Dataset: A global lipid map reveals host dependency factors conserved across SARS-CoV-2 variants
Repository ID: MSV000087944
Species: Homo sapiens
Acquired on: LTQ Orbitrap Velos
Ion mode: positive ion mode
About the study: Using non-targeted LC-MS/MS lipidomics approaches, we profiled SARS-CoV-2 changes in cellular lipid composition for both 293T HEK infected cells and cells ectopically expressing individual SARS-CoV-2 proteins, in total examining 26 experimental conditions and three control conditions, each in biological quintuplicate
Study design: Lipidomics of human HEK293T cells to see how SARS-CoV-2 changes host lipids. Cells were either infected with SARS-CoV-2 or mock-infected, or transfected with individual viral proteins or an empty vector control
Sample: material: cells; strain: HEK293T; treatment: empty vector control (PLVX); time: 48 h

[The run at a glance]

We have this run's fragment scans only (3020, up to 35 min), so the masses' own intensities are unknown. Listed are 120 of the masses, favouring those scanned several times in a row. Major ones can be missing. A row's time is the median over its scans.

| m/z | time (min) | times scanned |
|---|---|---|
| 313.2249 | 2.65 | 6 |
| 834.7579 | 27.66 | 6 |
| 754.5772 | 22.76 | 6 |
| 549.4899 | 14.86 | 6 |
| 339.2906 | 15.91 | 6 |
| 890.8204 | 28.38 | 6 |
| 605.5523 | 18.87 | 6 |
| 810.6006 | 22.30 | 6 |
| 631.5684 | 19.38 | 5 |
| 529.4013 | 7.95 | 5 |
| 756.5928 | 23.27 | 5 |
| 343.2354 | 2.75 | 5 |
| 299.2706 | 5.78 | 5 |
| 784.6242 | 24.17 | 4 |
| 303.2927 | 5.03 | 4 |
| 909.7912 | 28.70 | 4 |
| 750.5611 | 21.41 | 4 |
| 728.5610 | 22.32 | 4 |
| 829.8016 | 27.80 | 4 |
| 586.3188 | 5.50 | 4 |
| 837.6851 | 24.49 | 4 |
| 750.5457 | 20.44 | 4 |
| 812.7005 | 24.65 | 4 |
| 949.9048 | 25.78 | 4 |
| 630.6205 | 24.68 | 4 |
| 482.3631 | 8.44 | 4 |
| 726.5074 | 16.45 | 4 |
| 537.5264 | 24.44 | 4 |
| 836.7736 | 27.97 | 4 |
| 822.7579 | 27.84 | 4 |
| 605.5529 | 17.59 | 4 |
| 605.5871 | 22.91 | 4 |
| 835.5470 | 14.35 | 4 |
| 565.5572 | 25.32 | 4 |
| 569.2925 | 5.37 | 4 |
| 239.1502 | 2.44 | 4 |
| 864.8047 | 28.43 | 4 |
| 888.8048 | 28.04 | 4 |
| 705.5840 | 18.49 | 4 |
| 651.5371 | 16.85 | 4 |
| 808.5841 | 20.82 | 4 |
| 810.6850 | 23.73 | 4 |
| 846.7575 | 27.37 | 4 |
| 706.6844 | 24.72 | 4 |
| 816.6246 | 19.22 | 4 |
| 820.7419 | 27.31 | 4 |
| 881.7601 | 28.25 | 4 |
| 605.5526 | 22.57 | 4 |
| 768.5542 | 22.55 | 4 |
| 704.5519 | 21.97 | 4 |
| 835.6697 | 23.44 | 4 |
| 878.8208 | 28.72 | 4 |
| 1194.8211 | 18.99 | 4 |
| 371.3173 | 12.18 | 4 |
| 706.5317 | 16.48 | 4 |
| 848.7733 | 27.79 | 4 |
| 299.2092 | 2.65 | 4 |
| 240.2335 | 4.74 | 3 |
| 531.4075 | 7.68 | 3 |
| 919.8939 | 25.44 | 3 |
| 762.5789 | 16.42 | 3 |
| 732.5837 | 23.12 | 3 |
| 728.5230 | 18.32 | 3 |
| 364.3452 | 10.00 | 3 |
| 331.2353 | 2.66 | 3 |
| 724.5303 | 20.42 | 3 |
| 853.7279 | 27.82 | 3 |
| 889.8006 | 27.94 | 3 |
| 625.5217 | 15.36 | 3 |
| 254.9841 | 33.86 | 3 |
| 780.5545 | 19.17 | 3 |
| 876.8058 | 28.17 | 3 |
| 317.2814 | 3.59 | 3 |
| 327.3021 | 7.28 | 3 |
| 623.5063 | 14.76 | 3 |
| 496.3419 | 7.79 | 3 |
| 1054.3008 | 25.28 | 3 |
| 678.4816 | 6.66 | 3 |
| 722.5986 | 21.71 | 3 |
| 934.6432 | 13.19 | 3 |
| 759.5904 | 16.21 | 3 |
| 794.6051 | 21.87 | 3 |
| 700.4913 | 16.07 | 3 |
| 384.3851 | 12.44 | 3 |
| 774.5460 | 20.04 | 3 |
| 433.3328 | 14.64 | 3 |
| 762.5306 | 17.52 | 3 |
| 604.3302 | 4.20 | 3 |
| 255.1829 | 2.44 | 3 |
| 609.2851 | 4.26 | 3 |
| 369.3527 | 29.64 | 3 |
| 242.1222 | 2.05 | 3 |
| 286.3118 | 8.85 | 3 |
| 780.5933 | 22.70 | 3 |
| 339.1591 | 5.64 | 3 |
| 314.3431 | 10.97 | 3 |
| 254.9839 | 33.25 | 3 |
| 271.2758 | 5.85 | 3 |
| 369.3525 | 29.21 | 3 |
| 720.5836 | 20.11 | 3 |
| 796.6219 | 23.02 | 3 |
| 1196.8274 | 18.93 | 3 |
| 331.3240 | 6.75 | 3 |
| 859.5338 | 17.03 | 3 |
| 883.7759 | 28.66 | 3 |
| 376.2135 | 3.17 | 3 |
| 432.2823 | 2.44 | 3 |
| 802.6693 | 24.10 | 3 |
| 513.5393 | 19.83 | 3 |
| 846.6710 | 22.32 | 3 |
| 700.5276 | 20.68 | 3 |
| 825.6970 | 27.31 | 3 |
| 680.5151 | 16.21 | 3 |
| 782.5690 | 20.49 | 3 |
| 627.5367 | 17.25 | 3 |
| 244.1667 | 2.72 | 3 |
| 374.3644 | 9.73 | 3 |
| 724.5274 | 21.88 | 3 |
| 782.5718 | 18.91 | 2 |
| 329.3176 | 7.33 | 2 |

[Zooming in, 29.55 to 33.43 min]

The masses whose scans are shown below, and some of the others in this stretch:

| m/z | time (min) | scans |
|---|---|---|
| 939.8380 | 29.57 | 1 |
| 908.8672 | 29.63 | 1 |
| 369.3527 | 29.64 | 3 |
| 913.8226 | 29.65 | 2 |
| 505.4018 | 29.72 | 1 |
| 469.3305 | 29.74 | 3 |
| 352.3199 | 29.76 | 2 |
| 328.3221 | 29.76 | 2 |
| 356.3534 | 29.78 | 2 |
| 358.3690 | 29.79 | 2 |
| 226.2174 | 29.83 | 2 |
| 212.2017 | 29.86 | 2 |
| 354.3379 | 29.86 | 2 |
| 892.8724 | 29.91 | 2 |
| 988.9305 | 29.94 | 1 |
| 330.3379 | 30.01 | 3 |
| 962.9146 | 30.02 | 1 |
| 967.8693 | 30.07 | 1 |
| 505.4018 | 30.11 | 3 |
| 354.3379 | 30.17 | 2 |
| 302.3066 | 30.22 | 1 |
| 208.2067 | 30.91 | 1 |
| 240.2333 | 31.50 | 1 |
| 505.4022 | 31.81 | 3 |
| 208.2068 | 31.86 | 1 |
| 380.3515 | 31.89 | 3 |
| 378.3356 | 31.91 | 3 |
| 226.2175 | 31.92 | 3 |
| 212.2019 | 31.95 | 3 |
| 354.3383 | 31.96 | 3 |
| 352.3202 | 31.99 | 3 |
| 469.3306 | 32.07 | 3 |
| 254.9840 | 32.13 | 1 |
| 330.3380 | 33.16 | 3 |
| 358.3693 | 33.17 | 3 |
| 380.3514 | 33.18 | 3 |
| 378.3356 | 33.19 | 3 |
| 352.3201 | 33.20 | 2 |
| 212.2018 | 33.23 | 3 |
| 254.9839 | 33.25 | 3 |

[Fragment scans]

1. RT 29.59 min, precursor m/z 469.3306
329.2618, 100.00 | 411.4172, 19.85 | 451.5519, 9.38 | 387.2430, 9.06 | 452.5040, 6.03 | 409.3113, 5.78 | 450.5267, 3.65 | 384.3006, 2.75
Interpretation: Best ion formula, uncertain: C28H46NaO4+. A better scan would help confirm this. Much of the strong signal is not assigned to this ion.

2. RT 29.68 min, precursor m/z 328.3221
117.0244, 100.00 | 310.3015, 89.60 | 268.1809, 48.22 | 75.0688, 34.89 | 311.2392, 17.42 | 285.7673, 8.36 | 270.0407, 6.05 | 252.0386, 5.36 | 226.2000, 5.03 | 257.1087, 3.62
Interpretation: Best ion formula, uncertain: C20H42NO2+. Much of the strong signal is not assigned to this ion.

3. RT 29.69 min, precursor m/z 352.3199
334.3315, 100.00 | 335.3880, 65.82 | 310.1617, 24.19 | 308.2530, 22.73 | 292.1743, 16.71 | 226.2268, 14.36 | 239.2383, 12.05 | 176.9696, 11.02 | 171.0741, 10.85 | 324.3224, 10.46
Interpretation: Best ion formula, uncertain: C20H43NNaO2+. This ion alone may not settle the call. Much of the strong signal is not assigned to this ion.

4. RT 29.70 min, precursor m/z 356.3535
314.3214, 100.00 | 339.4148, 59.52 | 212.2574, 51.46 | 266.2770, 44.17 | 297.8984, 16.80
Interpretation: The ion is C22H46NO2+. Much of the strong signal is not assigned to this ion.

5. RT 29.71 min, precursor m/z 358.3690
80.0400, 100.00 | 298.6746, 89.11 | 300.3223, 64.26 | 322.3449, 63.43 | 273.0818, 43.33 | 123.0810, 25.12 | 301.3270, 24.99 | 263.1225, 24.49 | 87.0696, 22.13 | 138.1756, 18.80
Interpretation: Best ion formula, uncertain: C22H48NO2+. Much of the strong signal is not assigned to this ion.

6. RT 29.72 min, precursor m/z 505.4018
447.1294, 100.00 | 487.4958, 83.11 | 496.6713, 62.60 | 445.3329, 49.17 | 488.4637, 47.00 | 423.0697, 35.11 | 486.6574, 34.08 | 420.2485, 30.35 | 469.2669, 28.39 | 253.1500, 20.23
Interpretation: Best ion formula, uncertain: C30H53N2O4+. A better scan would help confirm this. Much of the strong signal is not assigned to this ion.

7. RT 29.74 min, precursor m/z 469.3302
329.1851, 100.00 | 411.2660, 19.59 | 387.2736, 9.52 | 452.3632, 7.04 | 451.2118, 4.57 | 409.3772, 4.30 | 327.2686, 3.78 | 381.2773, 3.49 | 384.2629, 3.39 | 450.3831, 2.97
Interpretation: Best ion formula, uncertain: C28H46NaO4+. A better scan would help confirm this. Much of the strong signal is not assigned to this ion.

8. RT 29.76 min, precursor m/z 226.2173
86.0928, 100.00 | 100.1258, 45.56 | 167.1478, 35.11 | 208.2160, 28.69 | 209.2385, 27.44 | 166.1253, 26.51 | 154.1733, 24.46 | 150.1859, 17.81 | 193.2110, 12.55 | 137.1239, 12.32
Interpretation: Best ion formula, uncertain: C14H28NO+. Much of the strong signal is not assigned to this ion.

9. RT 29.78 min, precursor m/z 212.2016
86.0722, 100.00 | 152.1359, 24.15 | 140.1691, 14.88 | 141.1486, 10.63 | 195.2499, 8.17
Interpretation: The ion is C13H26NO+.

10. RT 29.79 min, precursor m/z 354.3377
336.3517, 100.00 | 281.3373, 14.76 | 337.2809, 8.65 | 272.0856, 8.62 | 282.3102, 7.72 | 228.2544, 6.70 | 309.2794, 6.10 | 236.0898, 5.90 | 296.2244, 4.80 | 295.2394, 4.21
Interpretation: Best ion formula, uncertain: C22H44NO2+. Much of the strong signal is not assigned to this ion.

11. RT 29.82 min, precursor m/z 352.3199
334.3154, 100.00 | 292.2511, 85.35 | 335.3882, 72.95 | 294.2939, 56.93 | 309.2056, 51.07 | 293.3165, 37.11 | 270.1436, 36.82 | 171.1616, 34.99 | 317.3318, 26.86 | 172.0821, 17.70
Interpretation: Best ion formula, uncertain: C20H43NNaO2+. This ion alone may not settle the call. Much of the strong signal is not assigned to this ion.

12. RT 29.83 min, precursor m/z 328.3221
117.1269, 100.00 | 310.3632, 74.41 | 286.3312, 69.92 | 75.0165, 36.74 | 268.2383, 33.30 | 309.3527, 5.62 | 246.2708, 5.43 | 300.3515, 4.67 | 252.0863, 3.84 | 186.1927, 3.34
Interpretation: Best ion formula, uncertain: C20H42NO2+. Much of the strong signal is not assigned to this ion.

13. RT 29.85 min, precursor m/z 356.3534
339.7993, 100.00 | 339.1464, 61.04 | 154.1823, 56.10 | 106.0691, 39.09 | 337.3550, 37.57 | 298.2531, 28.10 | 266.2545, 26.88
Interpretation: The ion is C22H46NO2+. Much of the strong signal is not assigned to this ion.

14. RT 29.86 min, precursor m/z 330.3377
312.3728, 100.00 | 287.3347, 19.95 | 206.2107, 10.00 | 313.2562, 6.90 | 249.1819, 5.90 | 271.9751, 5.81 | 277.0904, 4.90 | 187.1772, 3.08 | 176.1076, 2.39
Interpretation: Best ion formula, uncertain: C20H44NO2+. Much of the strong signal is not assigned to this ion.

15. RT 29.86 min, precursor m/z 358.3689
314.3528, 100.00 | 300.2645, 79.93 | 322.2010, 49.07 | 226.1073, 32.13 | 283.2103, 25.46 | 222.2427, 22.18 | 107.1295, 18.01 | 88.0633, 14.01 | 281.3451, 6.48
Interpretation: Best ion formula, uncertain: C22H48NO2+. Much of the strong signal is not assigned to this ion.

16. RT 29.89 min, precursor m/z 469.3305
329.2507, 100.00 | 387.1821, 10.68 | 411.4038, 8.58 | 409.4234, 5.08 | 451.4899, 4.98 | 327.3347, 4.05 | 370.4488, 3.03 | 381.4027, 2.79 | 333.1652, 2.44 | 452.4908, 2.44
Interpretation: Best ion formula, uncertain: C28H46NaO4+. A better scan would help confirm this.

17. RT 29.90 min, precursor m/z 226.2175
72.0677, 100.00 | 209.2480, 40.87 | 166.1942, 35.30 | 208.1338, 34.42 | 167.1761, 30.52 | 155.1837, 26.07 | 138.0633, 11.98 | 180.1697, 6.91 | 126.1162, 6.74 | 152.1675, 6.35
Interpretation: Best ion formula, uncertain: C14H28NO+. A better scan would help confirm this. Much of the strong signal is not assigned to this ion.

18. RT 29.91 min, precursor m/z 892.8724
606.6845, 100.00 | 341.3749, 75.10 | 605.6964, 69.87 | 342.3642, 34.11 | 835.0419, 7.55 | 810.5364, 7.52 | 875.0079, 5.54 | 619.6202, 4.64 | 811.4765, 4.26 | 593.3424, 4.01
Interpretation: Best ion formula, uncertain: C57H114NO5+. A better scan would help confirm this.

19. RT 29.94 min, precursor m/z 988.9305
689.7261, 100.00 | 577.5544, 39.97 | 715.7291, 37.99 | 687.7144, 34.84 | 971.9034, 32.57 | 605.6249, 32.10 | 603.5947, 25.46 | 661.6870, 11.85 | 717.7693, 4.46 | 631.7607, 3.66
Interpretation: Best ion formula, uncertain: C63H122NO6+.

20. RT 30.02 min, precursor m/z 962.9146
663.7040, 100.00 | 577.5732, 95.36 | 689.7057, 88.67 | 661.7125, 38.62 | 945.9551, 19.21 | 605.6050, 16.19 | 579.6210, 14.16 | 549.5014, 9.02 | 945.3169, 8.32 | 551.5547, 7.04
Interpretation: Best ion formula, uncertain: C61H120NO6+.
Peaks: 663.7040 = C45H91O2+

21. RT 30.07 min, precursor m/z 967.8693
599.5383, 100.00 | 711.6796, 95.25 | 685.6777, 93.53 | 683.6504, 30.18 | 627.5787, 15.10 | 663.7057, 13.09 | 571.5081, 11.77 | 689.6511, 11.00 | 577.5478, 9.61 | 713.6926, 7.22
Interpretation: The ion is C61H116NaO6+. This ion alone may not settle the call.

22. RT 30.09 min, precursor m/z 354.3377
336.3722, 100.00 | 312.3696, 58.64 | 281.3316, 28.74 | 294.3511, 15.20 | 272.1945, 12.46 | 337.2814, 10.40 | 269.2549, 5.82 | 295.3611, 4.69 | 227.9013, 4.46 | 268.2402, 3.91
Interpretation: Best ion formula, uncertain: C22H44NO2+. Much of the strong signal is not assigned to this ion.

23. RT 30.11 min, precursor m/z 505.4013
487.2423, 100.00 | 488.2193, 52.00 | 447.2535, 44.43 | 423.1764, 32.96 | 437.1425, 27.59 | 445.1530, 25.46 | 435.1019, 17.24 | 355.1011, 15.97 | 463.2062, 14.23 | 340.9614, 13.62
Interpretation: Best ion formula, uncertain: C30H53N2O4+. A better scan would help confirm this. Much of the strong signal is not assigned to this ion.

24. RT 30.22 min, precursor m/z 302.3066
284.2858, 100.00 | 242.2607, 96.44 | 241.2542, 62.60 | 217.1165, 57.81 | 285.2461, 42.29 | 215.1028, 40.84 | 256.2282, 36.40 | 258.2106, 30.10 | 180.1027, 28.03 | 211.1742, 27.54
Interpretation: Best ion formula, uncertain: C18H40NO2+. Much of the strong signal is not assigned to this ion.

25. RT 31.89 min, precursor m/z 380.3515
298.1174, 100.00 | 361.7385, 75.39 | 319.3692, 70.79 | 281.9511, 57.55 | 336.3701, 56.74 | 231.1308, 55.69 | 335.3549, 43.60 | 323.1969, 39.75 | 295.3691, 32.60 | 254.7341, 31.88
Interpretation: Best ion formula, uncertain: C22H47NNaO2+. This ion alone may not settle the call. Much of the strong signal is not assigned to this ion.

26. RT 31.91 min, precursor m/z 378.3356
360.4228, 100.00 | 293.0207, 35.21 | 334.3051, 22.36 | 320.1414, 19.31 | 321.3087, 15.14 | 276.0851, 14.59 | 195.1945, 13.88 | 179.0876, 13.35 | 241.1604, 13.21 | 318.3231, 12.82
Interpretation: The ion is C22H45NNaO2+. This ion alone may not settle the call. Much of the strong signal is not assigned to this ion.

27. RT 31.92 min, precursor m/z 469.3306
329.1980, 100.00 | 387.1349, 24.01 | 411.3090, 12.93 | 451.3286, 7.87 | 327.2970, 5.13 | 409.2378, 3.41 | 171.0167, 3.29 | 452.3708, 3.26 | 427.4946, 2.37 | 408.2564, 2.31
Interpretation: Best ion formula, uncertain: C28H46NaO4+. A better scan would help confirm this. Much of the strong signal is not assigned to this ion.

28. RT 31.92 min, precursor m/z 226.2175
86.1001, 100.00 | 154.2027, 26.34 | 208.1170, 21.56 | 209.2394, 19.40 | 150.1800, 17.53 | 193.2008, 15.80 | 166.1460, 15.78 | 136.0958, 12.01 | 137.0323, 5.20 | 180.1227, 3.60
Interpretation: The ion is C14H28NO+. A better scan would help confirm this. Much of the strong signal is not assigned to this ion.

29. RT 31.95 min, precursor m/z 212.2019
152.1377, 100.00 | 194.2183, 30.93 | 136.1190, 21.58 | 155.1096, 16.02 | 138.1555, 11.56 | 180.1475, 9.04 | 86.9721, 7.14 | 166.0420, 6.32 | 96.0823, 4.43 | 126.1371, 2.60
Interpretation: Best ion formula, uncertain: C13H26NO+. A better scan would help confirm this. Much of the strong signal is not assigned to this ion.

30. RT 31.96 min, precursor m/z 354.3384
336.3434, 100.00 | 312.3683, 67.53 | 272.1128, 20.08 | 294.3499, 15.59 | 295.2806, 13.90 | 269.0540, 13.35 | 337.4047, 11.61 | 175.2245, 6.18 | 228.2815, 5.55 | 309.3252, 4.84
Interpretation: Best ion formula, uncertain: C22H44NO2+. A better scan would help confirm this. Much of the strong signal is not assigned to this ion.

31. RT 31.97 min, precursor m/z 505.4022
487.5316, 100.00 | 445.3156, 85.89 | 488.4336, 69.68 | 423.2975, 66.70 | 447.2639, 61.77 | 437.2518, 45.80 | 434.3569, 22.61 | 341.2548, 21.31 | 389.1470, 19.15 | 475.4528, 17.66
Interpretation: Best ion formula, uncertain: C30H53N2O4+. A better scan would help confirm this. Much of the strong signal is not assigned to this ion.

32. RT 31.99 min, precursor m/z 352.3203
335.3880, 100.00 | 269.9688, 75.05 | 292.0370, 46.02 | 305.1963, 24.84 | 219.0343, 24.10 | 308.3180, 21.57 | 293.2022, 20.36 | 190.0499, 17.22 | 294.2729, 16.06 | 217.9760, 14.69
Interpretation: Best ion formula, uncertain: C20H43NNaO2+. This ion alone may not settle the call. Much of the strong signal is not assigned to this ion.

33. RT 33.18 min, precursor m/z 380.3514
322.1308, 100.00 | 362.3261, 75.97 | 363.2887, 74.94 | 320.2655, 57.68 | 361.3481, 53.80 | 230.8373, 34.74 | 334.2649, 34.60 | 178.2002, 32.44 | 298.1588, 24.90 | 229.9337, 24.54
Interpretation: Best ion formula, uncertain: C22H47NNaO2+. This ion alone may not settle the call. Much of the strong signal is not assigned to this ion.

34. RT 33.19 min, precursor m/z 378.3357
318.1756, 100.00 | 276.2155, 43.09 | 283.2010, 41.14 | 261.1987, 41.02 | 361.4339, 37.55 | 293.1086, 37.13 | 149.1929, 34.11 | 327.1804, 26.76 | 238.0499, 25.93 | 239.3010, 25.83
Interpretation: Best ion formula, uncertain: C22H45NNaO2+. This ion alone may not settle the call. Much of the strong signal is not assigned to this ion.

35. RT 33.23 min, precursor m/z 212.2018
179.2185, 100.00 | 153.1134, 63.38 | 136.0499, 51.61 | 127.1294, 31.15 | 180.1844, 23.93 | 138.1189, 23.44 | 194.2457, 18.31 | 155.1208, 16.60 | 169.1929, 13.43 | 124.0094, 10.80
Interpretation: Best ion formula, uncertain: C13H26NO+. Much of the strong signal is not assigned to this ion.

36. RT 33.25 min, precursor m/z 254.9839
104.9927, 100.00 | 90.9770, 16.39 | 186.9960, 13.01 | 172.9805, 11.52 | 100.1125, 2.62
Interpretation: Reads as salt cluster ion (C5H7O6Na4+).

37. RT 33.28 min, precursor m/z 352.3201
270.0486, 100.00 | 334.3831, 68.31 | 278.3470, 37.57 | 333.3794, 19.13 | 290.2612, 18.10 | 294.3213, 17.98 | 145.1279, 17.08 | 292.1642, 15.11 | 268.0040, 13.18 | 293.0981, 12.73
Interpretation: Best ion formula, uncertain: C20H43NNaO2+. This ion alone may not settle the call. Much of the strong signal is not assigned to this ion.

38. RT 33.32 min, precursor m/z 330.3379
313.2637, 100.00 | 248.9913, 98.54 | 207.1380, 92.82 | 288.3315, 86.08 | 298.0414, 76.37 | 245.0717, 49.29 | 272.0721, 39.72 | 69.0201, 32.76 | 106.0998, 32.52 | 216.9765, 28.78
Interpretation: Best ion formula, uncertain: C20H44NO2+. Much of the strong signal is not assigned to this ion.

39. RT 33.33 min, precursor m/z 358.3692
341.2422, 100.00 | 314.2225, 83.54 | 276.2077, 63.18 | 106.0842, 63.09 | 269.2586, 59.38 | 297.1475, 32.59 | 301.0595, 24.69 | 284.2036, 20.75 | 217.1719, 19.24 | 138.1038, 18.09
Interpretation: Best ion formula, uncertain: C22H48NO2+. Much of the strong signal is not assigned to this ion.

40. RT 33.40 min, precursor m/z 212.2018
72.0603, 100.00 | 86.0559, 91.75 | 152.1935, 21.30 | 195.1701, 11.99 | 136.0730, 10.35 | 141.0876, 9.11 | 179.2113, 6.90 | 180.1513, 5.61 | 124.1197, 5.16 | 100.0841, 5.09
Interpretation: Best ion formula, uncertain: C13H26NO+. A better scan would help confirm this. Much of the strong signal is not assigned to this ion.

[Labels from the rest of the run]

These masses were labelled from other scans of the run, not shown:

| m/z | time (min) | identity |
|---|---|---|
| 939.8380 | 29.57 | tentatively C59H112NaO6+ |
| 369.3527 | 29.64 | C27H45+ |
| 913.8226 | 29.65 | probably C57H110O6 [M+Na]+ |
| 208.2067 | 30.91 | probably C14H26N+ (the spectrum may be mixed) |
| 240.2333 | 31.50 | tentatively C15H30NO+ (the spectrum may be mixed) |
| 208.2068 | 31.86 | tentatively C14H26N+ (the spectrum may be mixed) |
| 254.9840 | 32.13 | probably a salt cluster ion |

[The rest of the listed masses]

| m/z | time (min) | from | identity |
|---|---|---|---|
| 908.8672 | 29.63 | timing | probably [M+NH4]+ of the molecule that gives 913.8226 (C57H110O6) |
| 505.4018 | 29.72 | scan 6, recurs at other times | tentatively C30H53N2O4+ (the spectrum may be mixed) (perhaps background, or a peak's tail) |
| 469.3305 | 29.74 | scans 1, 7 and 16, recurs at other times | tentatively C28H46NaO4+ (the spectrum may be mixed) (perhaps background, or a peak's tail) |
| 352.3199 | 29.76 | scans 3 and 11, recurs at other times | tentatively C20H43NNaO2+ (the spectrum may be mixed) (perhaps background, or a peak's tail) |
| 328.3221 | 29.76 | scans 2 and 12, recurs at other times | tentatively C20H42NO2+ (the spectrum may be mixed) (perhaps background, or a peak's tail) |
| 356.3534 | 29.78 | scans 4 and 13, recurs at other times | probably C22H46NO2+ (the spectrum may be mixed) (perhaps background, or a peak's tail) |
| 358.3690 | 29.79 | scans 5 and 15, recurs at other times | tentatively C22H48NO2+ (the spectrum may be mixed) (perhaps background, or a peak's tail) |
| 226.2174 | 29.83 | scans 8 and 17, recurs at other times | tentatively C14H28NO+ (the spectrum may be mixed) (perhaps background, or a peak's tail) |
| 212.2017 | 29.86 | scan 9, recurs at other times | C13H26NO+ (perhaps background, or a peak's tail) |
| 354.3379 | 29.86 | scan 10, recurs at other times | tentatively C22H44NO2+ (the spectrum may be mixed) (perhaps background, or a peak's tail) |
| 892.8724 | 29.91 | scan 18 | tentatively C57H114NO5+ |
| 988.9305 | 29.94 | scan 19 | tentatively C63H122NO6+ |
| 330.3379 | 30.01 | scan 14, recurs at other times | tentatively C20H44NO2+ (the spectrum may be mixed) (perhaps background, or a peak's tail) |
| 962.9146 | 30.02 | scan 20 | tentatively C61H120NO6+ |
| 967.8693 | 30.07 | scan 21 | probably C61H116NaO6+ |
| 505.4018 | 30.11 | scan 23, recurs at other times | tentatively C30H53N2O4+ (the spectrum may be mixed) (perhaps background, or a peak's tail) |
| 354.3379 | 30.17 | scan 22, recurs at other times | tentatively C22H44NO2+ (the spectrum may be mixed) (perhaps background, or a peak's tail) |
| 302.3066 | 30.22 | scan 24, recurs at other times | tentatively C18H40NO2+ (the spectrum may be mixed) (perhaps background, or a peak's tail) |
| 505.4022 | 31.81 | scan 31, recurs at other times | tentatively C30H53N2O4+ (the spectrum may be mixed) (perhaps background, or a peak's tail) |
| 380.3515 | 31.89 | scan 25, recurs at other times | tentatively C22H47NNaO2+ (the spectrum may be mixed) (perhaps background, or a peak's tail) |
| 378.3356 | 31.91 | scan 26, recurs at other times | probably C22H45NNaO2+ (the spectrum may be mixed) (perhaps background, or a peak's tail) |
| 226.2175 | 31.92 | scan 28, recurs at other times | probably C14H28NO+ (the spectrum may be mixed) (perhaps background, or a peak's tail) |
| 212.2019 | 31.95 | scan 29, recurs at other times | tentatively C13H26NO+ (the spectrum may be mixed) (perhaps background, or a peak's tail) |
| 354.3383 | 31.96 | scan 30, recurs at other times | tentatively C22H44NO2+ (the spectrum may be mixed) (perhaps background, or a peak's tail) |
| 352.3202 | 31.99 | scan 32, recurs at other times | tentatively C20H43NNaO2+ (the spectrum may be mixed) (perhaps background, or a peak's tail) |
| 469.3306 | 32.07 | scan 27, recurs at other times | tentatively C28H46NaO4+ (the spectrum may be mixed) (perhaps background, or a peak's tail) |
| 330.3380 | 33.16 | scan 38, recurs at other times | tentatively C20H44NO2+ (the spectrum may be mixed) (perhaps background, or a peak's tail) |
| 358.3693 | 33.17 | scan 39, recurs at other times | tentatively C22H48NO2+ (the spectrum may be mixed) (perhaps background, or a peak's tail) |
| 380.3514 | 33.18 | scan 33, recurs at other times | tentatively C22H47NNaO2+ (the spectrum may be mixed) (perhaps background, or a peak's tail) |
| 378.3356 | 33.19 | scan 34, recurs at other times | tentatively C22H45NNaO2+ (the spectrum may be mixed) (perhaps background, or a peak's tail) |
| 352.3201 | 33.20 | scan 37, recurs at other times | tentatively C20H43NNaO2+ (the spectrum may be mixed) (perhaps background, or a peak's tail) |
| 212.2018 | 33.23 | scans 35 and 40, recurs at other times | tentatively C13H26NO+ (the spectrum may be mixed) (perhaps background, or a peak's tail) |
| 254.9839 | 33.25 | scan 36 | probably a salt cluster ion |

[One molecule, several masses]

- At 29.65 min, 2 masses probably come from one molecule, C57H110O6: 913.8226 [M+Na]+ and 908.8672 [M+NH4]+.